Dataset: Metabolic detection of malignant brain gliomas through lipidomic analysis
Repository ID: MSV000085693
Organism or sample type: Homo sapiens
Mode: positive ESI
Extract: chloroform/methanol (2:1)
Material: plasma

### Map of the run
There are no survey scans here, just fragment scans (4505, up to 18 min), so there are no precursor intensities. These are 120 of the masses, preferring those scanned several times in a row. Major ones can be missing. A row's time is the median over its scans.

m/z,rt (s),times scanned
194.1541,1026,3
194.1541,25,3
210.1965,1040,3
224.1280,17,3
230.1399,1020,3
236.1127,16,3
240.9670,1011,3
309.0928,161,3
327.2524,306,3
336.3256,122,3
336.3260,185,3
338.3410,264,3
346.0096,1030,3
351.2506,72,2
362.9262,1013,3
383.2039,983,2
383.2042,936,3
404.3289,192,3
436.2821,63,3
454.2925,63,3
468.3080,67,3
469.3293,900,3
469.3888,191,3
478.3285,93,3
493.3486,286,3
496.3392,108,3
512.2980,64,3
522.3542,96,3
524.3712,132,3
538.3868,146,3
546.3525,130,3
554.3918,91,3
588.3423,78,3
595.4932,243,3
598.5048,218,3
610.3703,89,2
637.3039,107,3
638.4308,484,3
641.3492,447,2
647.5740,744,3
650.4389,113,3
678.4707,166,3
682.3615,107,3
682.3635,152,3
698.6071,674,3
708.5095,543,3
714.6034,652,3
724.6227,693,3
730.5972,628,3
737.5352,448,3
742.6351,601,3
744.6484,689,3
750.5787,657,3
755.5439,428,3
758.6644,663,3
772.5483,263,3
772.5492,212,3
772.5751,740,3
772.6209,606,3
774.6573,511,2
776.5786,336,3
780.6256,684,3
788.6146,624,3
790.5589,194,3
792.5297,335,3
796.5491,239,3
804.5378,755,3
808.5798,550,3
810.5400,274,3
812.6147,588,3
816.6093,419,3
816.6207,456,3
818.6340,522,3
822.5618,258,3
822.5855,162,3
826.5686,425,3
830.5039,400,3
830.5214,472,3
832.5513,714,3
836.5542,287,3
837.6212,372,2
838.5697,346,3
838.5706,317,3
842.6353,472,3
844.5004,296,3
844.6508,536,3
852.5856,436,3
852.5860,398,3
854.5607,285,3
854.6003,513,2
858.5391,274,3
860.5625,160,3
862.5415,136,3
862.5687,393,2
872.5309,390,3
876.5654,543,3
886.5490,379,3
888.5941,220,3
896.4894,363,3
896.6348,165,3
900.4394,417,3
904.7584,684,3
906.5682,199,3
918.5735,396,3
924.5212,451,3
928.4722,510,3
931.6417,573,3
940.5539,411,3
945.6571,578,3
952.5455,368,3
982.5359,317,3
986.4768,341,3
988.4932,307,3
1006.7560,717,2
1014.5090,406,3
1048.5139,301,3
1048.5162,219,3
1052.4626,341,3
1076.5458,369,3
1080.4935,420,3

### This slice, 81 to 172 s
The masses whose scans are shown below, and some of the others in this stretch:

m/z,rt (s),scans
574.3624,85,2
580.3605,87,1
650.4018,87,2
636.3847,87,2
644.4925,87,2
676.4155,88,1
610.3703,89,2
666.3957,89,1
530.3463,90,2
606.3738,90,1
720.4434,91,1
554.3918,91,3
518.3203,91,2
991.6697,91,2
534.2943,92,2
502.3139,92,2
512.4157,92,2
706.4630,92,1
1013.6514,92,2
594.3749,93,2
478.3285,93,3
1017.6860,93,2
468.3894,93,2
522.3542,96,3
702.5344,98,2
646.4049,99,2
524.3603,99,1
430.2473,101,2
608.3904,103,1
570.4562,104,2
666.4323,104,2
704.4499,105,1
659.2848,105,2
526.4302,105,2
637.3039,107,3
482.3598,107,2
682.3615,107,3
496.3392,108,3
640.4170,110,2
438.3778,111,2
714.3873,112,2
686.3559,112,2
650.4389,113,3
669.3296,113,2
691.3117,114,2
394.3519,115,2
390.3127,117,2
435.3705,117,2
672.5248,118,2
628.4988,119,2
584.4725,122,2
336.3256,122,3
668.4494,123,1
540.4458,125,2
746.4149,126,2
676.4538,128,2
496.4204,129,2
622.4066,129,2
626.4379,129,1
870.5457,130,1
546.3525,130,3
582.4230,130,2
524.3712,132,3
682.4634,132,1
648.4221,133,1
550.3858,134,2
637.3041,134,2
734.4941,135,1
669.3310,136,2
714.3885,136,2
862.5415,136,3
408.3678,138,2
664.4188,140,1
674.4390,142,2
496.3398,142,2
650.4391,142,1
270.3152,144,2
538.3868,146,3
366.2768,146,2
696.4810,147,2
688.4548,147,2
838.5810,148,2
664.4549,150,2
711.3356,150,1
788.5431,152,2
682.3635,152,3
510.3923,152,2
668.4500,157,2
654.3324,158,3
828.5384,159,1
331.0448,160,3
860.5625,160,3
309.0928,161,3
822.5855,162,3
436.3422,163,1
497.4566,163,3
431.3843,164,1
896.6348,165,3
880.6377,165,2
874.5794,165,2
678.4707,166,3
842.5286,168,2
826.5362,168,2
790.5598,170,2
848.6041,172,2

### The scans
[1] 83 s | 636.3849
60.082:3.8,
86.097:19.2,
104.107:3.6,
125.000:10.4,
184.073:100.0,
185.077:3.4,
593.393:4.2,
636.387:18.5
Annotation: Ion formula probably C31H59NO10P+.
Fragment ions:
m/z 86.097 C5H12N+
m/z 125.000 C2H6O4P+
m/z 636.387 C31H59NO10P+ precursor

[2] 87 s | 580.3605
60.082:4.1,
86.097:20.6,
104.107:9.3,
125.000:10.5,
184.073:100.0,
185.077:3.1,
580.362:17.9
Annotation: C28H55NO9P+; most likely C28H54NO9P as [M+H]+. No structure assigned.
Fragment ions:
m/z 60.082 C3H10N+
m/z 86.097 C5H12N+
m/z 104.107 C5H14NO+
m/z 125.000 C2H6O4P+
m/z 580.362 C28H55NO9P+ precursor

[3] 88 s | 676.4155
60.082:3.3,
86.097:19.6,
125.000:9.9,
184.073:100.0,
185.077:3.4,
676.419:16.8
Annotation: Tentatively the lipid PC 26:3;O2 (C34H62NO10P, [M+H]+).
Fragment ions:
m/z 86.097 C5H12N+
m/z 125.000 C2H6O4P+
m/z 676.419 C34H63NO10P+ precursor

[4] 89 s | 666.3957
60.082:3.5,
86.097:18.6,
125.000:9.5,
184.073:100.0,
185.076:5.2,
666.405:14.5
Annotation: Likely the lipid PC 24:2;O3 (C32H60NO11P, [M+H]+).
Fragment ions:
m/z 86.097 C5H12N+
m/z 125.000 C2H6O4P+
m/z 666.405 C32H61NO11P+ precursor

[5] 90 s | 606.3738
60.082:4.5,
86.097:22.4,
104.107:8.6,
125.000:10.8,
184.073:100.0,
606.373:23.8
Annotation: Tentatively the lipid PC 22:2;O (C30H56NO9P, [M+H]+).
Fragment ions:
m/z 60.082 C3H10N+
m/z 86.097 C5H12N+
m/z 104.107 C5H14NO+
m/z 125.000 C2H6O4P+
m/z 606.373 C30H57NO9P+ precursor

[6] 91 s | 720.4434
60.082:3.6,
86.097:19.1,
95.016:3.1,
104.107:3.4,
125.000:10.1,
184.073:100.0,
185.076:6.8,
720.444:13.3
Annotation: Likely the lipid PC 28:3;O3 (C36H66NO11P, [M+H]+).
Fragment ions:
m/z 86.097 C5H12N+
m/z 125.000 C2H6O4P+
m/z 720.444 C36H67NO11P+ precursor

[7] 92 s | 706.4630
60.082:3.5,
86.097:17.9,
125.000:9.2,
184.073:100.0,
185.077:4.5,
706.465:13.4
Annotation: The ion is C36H69NO10P+.
Fragment ions:
m/z 86.097 C5H12N+
m/z 125.000 C2H6O4P+
m/z 706.465 C36H69NO10P+ precursor

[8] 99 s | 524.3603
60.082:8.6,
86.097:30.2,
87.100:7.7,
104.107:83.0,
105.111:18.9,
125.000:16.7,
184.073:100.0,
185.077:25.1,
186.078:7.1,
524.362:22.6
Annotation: Ion formula probably C26H53NO7P+. What was isolated is the M+2 isotope of that ion.

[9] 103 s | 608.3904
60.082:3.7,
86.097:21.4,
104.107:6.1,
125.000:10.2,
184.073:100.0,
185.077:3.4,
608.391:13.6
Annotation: Tentatively the lipid PC 22:1;O (C30H58NO9P, [M+H]+).
Fragment ions:
m/z 86.097 C5H12N+
m/z 104.107 C5H14NO+
m/z 125.000 C2H6O4P+
m/z 608.391 C30H59NO9P+ precursor

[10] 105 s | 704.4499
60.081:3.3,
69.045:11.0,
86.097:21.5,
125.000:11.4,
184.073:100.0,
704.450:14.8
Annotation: Tentatively the lipid PC 28:3;O2 (C36H66NO10P, [M+H]+).
Fragment ions:
m/z 86.097 C5H12N+
m/z 125.000 C2H6O4P+
m/z 704.450 C36H67NO10P+ precursor

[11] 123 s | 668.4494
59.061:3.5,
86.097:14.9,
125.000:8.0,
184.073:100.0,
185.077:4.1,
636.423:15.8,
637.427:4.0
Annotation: C33H67NO10P+; most likely C33H66NO10P as [M+H]+. No structure assigned.
Fragment ions:
m/z 86.097 C5H12N+
m/z 125.000 C2H6O4P+
m/z 636.423 C32H63NO9P+ (loss of CH4O)
Candidates for C33H66NO10P [M+H]+, with the chance of each:
CCCCCCCCCCCCCCCCCC(=O)OCC(COP(=O)([O-])OCC[N+](C)(C)C)OC(=O)CCCC(OC)OC (in silico): 0.07
not listed: 0.93

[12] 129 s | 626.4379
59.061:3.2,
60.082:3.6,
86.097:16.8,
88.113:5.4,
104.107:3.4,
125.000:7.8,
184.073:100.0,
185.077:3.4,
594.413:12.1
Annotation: Losses from the precursor: CH4O to 594.413. Small ions: 88.113 C5H14N+, 86.097 C5H12N+.

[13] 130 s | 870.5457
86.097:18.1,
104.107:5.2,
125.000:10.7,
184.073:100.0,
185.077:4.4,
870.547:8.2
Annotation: Ion formula probably C46H81NO12P+.
Fragment ions:
m/z 86.097 C5H12N+
m/z 104.107 C5H14NO+
m/z 125.000 C2H6O4P+
m/z 870.547 C46H81NO12P+ precursor
Candidates, with the chance of each:
CCCCCC(O)C=CC1C(=O)CC(O)C1CCCCCCC(=O)OC(COC(=O)CCCCCCCCc1oc(CCC)c(C)c1C)COP(=O)(O)OCC[N+](C)(C)C as [M+H]+: 0.15
CCCCCC(O)C=CC1C(=O)CC(O)C1CCCCCCC(=O)OCC(COP(=O)(O)OCC[N+](C)(C)C)OC(=O)CCCCCCCCc1oc(CCC)c(C)c1C as [M+H]+: 0.08
CCC=CCC(C=CC1C2CC(OO2)C1CC=CCCCC(=O)OC(COC(=O)CCCCCCCC=CCCCCCCCC)COP(=O)([O-])OCC[N+](C)(C)C)OO as [M+H]+: 0.03
not listed: 0.74

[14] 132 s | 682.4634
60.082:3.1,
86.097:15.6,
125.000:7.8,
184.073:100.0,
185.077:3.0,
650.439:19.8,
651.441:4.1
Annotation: Losses from the precursor: CH4O to 650.439. Small ions: 86.097 C5H12N+.

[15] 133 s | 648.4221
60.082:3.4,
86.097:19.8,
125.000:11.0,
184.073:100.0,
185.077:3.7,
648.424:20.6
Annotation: Ion formula probably C33H63NO9P+.
Fragment ions:
m/z 86.097 C5H12N+
m/z 125.000 C2H6O4P+
m/z 648.424 C33H63NO9P+ precursor

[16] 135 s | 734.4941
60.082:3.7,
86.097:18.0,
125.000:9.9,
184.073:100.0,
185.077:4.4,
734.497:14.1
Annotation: Likely the lipid PS 32:1 (C38H72NO10P, [M+H]+).
Fragment ions:
m/z 86.097 C5H12N+
m/z 125.000 C2H6O4P+
m/z 734.497 C38H73NO10P+ precursor

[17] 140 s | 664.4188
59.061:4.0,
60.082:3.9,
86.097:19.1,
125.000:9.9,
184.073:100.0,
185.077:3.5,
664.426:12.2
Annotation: Ion formula probably C33H63NO10P+.
Fragment ions:
m/z 86.097 C5H12N+
m/z 125.000 C2H6O4P+
m/z 664.426 C33H63NO10P+ precursor

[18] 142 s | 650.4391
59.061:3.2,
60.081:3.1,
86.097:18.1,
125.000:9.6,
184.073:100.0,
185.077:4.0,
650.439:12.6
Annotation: Likely the lipid PC 25:1;O (C33H65NO9P, [M]+).
Fragment ions:
m/z 86.097 C5H12N+
m/z 125.000 C2H6O4P+
m/z 650.439 C33H65NO9P+ precursor

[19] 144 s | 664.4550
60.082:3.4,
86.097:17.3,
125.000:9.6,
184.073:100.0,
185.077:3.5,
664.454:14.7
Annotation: Likely the lipid PC 26:1;O (C34H66NO9P, [M+H]+).
Fragment ions:
m/z 86.097 C5H12N+
m/z 125.000 C2H6O4P+
m/z 664.454 C34H67NO9P+ precursor

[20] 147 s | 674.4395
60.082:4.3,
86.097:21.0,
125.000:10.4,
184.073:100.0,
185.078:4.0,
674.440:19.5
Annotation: Ion formula probably C35H65NO9P+. Likely class: Glycerophospholipids.
Fragment ions:
m/z 60.082 C3H10N+
m/z 86.097 C5H12N+
m/z 125.000 C2H6O4P+
m/z 674.440 C35H65NO9P+ precursor

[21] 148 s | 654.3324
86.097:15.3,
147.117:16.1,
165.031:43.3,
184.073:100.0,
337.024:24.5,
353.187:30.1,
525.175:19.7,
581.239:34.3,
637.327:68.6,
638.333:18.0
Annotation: Ion formula probably C33H54NO8P2+. A better scan would help confirm this.
Fragment ions:
m/z 147.117 C11H15+
m/z 165.031 C5H10O4P+
m/z 337.024 C11H15O8P2+
m/z 353.187 C19H30O4P+
m/z 637.327 C33H53NO7P2+•

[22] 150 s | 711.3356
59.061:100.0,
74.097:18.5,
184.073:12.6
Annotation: Small ions: 74.097 C4H12N+, 59.061 C2H7N2+.

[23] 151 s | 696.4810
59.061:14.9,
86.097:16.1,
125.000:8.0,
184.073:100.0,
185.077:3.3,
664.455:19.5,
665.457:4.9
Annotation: Ion formula probably C35H71NO10P+. This ion alone may not settle the call.
Fragment ions:
m/z 86.097 C5H12N+
m/z 125.000 C2H6O4P+
m/z 664.455 C34H67NO9P+ (loss of CH4O)

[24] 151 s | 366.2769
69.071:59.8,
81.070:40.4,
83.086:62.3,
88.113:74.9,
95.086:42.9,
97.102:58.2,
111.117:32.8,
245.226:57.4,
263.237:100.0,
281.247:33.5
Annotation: Ion formula probably C19H41ClNO3+. This ion alone may not settle the call.
Fragment ions:
m/z 69.071 C5H9+
m/z 81.070 C6H9+
m/z 83.086 C6H11+
m/z 95.086 C7H11+
m/z 97.102 C7H13+
m/z 111.117 C8H15+

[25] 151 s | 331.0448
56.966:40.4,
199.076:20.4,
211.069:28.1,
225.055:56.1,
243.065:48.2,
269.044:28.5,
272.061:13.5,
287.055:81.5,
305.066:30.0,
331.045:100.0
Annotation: Losses from the precursor: CO2 to 287.055.

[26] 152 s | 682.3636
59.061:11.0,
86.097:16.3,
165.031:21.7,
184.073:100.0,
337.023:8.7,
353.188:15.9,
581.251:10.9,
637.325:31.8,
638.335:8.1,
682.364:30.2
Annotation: Small ions: 86.097 C5H12N+, 59.061 C2H7N2+.

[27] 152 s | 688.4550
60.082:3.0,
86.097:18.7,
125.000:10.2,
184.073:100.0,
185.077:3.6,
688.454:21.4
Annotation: Ion formula probably C36H67NO9P+.
Fragment ions:
m/z 86.097 C5H12N+
m/z 125.000 C2H6O4P+
m/z 688.454 C36H67NO9P+ precursor

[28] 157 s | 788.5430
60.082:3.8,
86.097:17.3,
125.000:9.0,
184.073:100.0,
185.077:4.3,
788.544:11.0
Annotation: Likely the lipid PS 36:2 (C42H78NO10P, [M+H]+).
Fragment ions:
m/z 86.097 C5H12N+
m/z 125.000 C2H6O4P+
m/z 788.544 C42H79NO10P+ precursor

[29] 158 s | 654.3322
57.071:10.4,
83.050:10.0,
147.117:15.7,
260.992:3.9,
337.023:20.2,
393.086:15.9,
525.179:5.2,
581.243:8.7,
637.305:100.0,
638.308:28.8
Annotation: [M+NH4]+ of C33H50O8P2; best candidate, uncertain: CC(C)(C)c1ccc(OP2(=O)OCC3(CO2)COP(=O)(Oc2ccc(C(C)(C)C)cc2C(C)(C)C)OC3)c(C(C)(C)C)c1.
Fragment ions:
m/z 57.071 C4H9+
m/z 83.050 C5H7O+
m/z 147.117 C11H15+
m/z 393.086 C15H23O8P2+
m/z 525.179 C25H35O8P2+ (loss of C8H19N)
m/z 581.243 C29H43O8P2+ (loss of C4H11N)
m/z 637.305 C33H51O8P2+ (loss of NH3)
Candidates for C33H50O8P2 [M+NH4]+, with the chance of each:
CC(C)(C)c1ccc(OP2(=O)OCC3(CO2)COP(=O)(Oc2ccc(C(C)(C)C)cc2C(C)(C)C)OC3)c(C(C)(C)C)c1: 0.63
not listed: 0.37

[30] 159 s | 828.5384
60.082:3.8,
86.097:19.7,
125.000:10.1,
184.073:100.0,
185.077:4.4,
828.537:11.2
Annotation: Ion formula probably C44H79NO11P+. Likely class: Glycerophospholipids.
Fragment ions:
m/z 86.097 C5H12N+
m/z 125.000 C2H6O4P+
m/z 828.537 C44H79NO11P+ precursor

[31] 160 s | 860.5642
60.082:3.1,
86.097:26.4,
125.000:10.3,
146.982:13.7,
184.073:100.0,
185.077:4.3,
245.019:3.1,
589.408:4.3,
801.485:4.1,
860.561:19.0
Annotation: Ion formula probably C43H84NNaO12P+. This ion alone may not settle the call.
Fragment ions:
m/z 86.097 C5H12N+
m/z 146.982 C2H5NaO4P+
m/z 860.561 C43H84NNaO12P+ precursor

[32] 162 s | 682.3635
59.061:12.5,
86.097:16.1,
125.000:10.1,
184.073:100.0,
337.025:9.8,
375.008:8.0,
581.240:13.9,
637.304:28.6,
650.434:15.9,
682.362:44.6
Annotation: Small ions: 86.097 C5H12N+, 59.061 C2H7N2+.

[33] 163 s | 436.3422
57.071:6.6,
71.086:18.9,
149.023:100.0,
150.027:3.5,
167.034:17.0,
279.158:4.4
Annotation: C26H46NO4+; most likely C26H42O4 as [M+NH4]+. No structure assigned.
Fragment ions:
m/z 57.071 C4H9+
m/z 71.086 C5H11+
m/z 149.023 C8H5O3+
m/z 167.034 C8H7O4+
m/z 279.158 C16H23O4+ (loss of C10H23N)
Candidates for C26H42O4 [M+NH4]+, with the chance of each:
Dinonyl phthalate, CCCCCCCCCOC(=O)c1ccccc1C(=O)OCCCCCCCCC: 0.11
Octyl decyl phthalate, CCCCCCCCCCOC(=O)c1ccccc1C(=O)OCCCCCCCC: 0.05
1-O-heptyl 2-O-undecyl benzene-1,2-dicarboxylate, CCCCCCCCCCCOC(=O)c1ccccc1C(=O)OCCCCCCC: 0.04
bis(2-ethylheptyl) benzene-1,2-dicarboxylate, CCCCCC(CC)COC(=O)c1ccccc1C(=O)OCC(CC)CCCCC: 0.03
not listed: 0.77

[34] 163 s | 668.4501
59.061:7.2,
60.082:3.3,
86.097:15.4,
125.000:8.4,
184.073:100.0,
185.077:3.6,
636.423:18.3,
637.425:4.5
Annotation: C33H67NO10P+; most likely C33H66NO10P as [M+H]+. No structure assigned.
Fragment ions:
m/z 86.097 C5H12N+
m/z 125.000 C2H6O4P+
m/z 636.423 C32H63NO9P+ (loss of CH4O)
Candidates for C33H66NO10P [M+H]+, with the chance of each:
CCCCCCCCCCCCCCCCCC(=O)OCC(COP(=O)([O-])OCC[N+](C)(C)C)OC(=O)CCCC(OC)OC (in silico): 0.07
not listed: 0.93

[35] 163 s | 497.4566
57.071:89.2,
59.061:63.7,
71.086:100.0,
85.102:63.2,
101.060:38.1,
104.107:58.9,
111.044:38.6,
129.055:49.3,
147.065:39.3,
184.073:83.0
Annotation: Small ions: 104.107 C5H14NO+, 85.102 C6H13+, 71.086 C5H11+, 59.061 C2H7N2+, 57.071 C4H9+.

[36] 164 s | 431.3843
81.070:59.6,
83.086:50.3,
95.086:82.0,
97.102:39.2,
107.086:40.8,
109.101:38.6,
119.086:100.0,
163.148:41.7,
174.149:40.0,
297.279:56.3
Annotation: Formula candidates: C24H51N2O4+ 0.39. Small ions: 163.148 C12H19+, 119.086 C9H11+, 109.101 C8H13+, 107.086 C8H11+, 97.102 C7H13+, 95.086 C7H11+, 83.086 C6H11+, 81.070 C6H9+.

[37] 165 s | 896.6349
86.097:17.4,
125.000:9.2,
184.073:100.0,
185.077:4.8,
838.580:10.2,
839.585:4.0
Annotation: Tentatively CCCCCc1oc(CCCCCCCCCCCCC(=O)OC(COC(=O)CCCCCCCC=CCC2OC2CCCCC)COP(=O)([O-])OCC[N+](C)(C)C)c(C)c1C or a related isomer (C50H90NO10P, [M+H]+). Likely class: Glycerophospholipids.
Fragment ions:
m/z 86.097 C5H12N+
m/z 125.000 C2H6O4P+
m/z 838.580 C47H83O10P+•

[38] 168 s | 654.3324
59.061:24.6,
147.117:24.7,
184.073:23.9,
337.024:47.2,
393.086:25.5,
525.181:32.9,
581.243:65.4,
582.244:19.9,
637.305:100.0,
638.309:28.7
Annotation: Ion formula probably C33H54NO8P2+.
Fragment ions:
m/z 147.117 C11H15+
m/z 337.024 C11H15O8P2+
m/z 393.086 C15H23O8P2+
m/z 525.181 C25H35O8P2+ (loss of C8H19N)
m/z 581.243 C29H43O8P2+ (loss of C4H11N)
m/z 637.305 C33H51O8P2+ (loss of NH3)

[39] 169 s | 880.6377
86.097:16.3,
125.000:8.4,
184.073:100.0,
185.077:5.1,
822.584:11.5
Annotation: Tentatively the lipid PC 42:6;O (C50H88NO9P, [M+H]+). What was isolated is the M+2 isotope of that ion.

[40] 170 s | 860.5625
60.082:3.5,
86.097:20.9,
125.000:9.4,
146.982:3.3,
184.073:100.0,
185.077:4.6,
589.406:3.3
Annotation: Ion formula probably C43H84NNaO12P+. This ion alone may not settle the call.
Fragment ions:
m/z 86.097 C5H12N+

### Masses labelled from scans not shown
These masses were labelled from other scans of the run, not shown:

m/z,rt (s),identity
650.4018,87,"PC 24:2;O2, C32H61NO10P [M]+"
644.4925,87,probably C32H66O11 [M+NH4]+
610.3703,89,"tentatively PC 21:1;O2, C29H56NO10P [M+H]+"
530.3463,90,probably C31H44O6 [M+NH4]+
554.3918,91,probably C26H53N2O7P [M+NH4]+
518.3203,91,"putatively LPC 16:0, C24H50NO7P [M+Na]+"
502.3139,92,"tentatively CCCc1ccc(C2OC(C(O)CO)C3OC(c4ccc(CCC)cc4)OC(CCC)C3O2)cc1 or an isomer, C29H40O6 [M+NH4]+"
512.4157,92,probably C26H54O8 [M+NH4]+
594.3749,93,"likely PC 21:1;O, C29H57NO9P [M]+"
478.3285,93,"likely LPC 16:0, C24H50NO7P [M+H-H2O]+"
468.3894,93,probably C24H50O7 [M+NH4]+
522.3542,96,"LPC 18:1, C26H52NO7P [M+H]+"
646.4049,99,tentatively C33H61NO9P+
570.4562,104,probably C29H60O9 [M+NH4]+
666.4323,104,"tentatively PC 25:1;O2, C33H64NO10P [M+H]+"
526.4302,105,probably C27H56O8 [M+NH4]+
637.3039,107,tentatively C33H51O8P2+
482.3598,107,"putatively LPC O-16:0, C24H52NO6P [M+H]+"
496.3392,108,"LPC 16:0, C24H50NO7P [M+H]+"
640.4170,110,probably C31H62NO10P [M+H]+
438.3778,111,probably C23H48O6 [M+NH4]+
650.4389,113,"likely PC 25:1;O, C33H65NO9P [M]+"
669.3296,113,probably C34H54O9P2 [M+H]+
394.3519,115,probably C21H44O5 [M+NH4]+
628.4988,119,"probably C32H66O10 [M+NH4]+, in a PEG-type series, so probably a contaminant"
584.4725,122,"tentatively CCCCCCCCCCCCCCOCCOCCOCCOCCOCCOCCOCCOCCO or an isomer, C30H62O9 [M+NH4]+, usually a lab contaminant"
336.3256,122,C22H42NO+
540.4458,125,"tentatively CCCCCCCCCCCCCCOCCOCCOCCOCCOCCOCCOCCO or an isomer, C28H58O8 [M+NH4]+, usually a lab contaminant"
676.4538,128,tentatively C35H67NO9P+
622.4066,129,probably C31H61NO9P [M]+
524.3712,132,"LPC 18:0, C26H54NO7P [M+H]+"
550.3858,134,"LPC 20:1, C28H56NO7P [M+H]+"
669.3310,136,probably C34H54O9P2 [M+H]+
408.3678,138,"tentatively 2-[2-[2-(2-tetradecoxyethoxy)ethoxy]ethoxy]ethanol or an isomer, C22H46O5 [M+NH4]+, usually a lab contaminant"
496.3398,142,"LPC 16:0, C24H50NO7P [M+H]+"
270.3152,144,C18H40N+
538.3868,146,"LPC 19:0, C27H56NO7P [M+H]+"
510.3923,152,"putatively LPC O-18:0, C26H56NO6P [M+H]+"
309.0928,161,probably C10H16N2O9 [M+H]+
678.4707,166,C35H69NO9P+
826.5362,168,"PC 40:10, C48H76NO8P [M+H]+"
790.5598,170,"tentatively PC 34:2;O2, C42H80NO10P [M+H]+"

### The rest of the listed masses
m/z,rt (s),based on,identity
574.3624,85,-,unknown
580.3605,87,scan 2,probably C28H54NO9P [M+H]+
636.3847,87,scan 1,tentatively C31H59NO10P+
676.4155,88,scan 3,"tentatively PC 26:3;O2, C34H62NO10P [M+H]+"
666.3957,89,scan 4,"likely PC 24:2;O3, C32H60NO11P [M+H]+"
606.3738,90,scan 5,"tentatively PC 22:2;O, C30H56NO9P [M+H]+"
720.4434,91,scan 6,"likely PC 28:3;O3, C36H66NO11P [M+H]+"
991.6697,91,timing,probably [2M+H]+ of the molecule that gives 518.3203 (putatively LPC 16:0)
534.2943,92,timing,probably [M+K]+ of the molecule that gives 518.3203 (putatively LPC 16:0)
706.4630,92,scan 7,C36H69NO10P+
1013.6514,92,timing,probably [2M+Na]+ of the molecule that gives 518.3203 (putatively LPC 16:0)
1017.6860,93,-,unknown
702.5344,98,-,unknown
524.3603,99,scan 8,perhaps an isotope peak of C26H53NO7P+
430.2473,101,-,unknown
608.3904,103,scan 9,"tentatively PC 22:1;O, C30H58NO9P [M+H]+"
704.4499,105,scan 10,"tentatively PC 28:3;O2, C36H66NO10P [M+H]+"
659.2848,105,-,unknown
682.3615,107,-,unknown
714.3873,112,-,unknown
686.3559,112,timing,probably [M+NH4]+ of the molecule that gives 669.3296 (C34H54O9P2)
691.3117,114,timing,probably [M+Na]+ of the molecule that gives 669.3296 (C34H54O9P2)
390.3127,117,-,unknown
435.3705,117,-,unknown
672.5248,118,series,"probably an ethoxylated polymer, one of a series 44.026 Da apart in neutral mass"
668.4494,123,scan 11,probably C33H66NO10P [M+H]+
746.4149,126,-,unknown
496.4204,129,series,"probably an ethoxylated polymer, one of a series 44.026 Da apart in neutral mass"
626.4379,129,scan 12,unknown
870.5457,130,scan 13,tentatively C46H81NO12P+
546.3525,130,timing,probably [M+Na]+ of the molecule that gives 524.3712 (LPC 18:0)
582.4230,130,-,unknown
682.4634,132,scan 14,unknown
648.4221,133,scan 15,tentatively C33H63NO9P+
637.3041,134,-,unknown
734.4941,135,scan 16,"likely PS 32:1, C38H72NO10P [M+H]+"
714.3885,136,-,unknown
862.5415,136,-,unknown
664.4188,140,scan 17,tentatively C33H63NO10P+
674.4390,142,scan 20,tentatively C35H65NO9P+
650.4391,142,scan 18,"likely PC 25:1;O, C33H65NO9P [M]+"
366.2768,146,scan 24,tentatively C19H41ClNO3+
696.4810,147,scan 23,tentatively C35H71NO10P+
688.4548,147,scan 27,tentatively C36H67NO9P+
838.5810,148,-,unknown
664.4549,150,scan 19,"likely PC 26:1;O, C34H66NO9P [M+H]+"
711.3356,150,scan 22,unknown
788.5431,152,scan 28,"likely PS 36:2, C42H78NO10P [M+H]+"
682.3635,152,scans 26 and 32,unknown
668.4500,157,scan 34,probably C33H66NO10P [M+H]+
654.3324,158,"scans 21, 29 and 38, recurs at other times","tentatively CC(C)(C)c1ccc(OP2(=O)OCC3(CO2)COP(=O)(Oc2ccc(C(C)(C)C)cc2C(C)(C)C)OC3)c(C(C)(C)C)c1, C33H50O8P2 [M+NH4]+, usually a lab contaminant (perhaps background, or a peak's tail)"
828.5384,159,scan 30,tentatively C44H79NO11P+
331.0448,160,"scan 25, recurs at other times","unknown (perhaps background, or a peak's tail)"
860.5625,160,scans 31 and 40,tentatively C43H84NNaO12P+
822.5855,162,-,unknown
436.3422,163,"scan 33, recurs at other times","probably C26H42O4 [M+NH4]+ (perhaps background, or a peak's tail)"
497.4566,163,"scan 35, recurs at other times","unknown (perhaps background, or a peak's tail)"
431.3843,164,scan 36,unknown
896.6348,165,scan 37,"tentatively CCCCCc1oc(CCCCCCCCCCCCC(=O)OC(COC(=O)CCCCCCCC=CCC2OC2CCCCC)COP(=O)([O-])OCC[N+](C)(C)C)c(C)c1C or an isomer, C50H90NO10P [M+H]+"
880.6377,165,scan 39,perhaps an isotope peak of C50H89NO9P+
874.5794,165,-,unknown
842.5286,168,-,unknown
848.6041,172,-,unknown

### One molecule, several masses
- At 91 s, 4 masses probably come from one molecule, putatively LPC 16:0 (C24H50NO7P): 518.3203 [M+Na]+, 534.2943 [M+K]+, 991.6697 [2M+H]+ and 1013.6514 [2M+Na]+.
- At 113 s, 3 masses probably come from one molecule, C34H54O9P2: 669.3296 [M+H]+, 691.3117 [M+Na]+ and 686.3559 [M+NH4]+.
- At 132 s, 2 masses probably come from one molecule, LPC 18:0 (C26H54NO7P): 524.3712 [M+H]+ and 546.3525 [M+Na]+.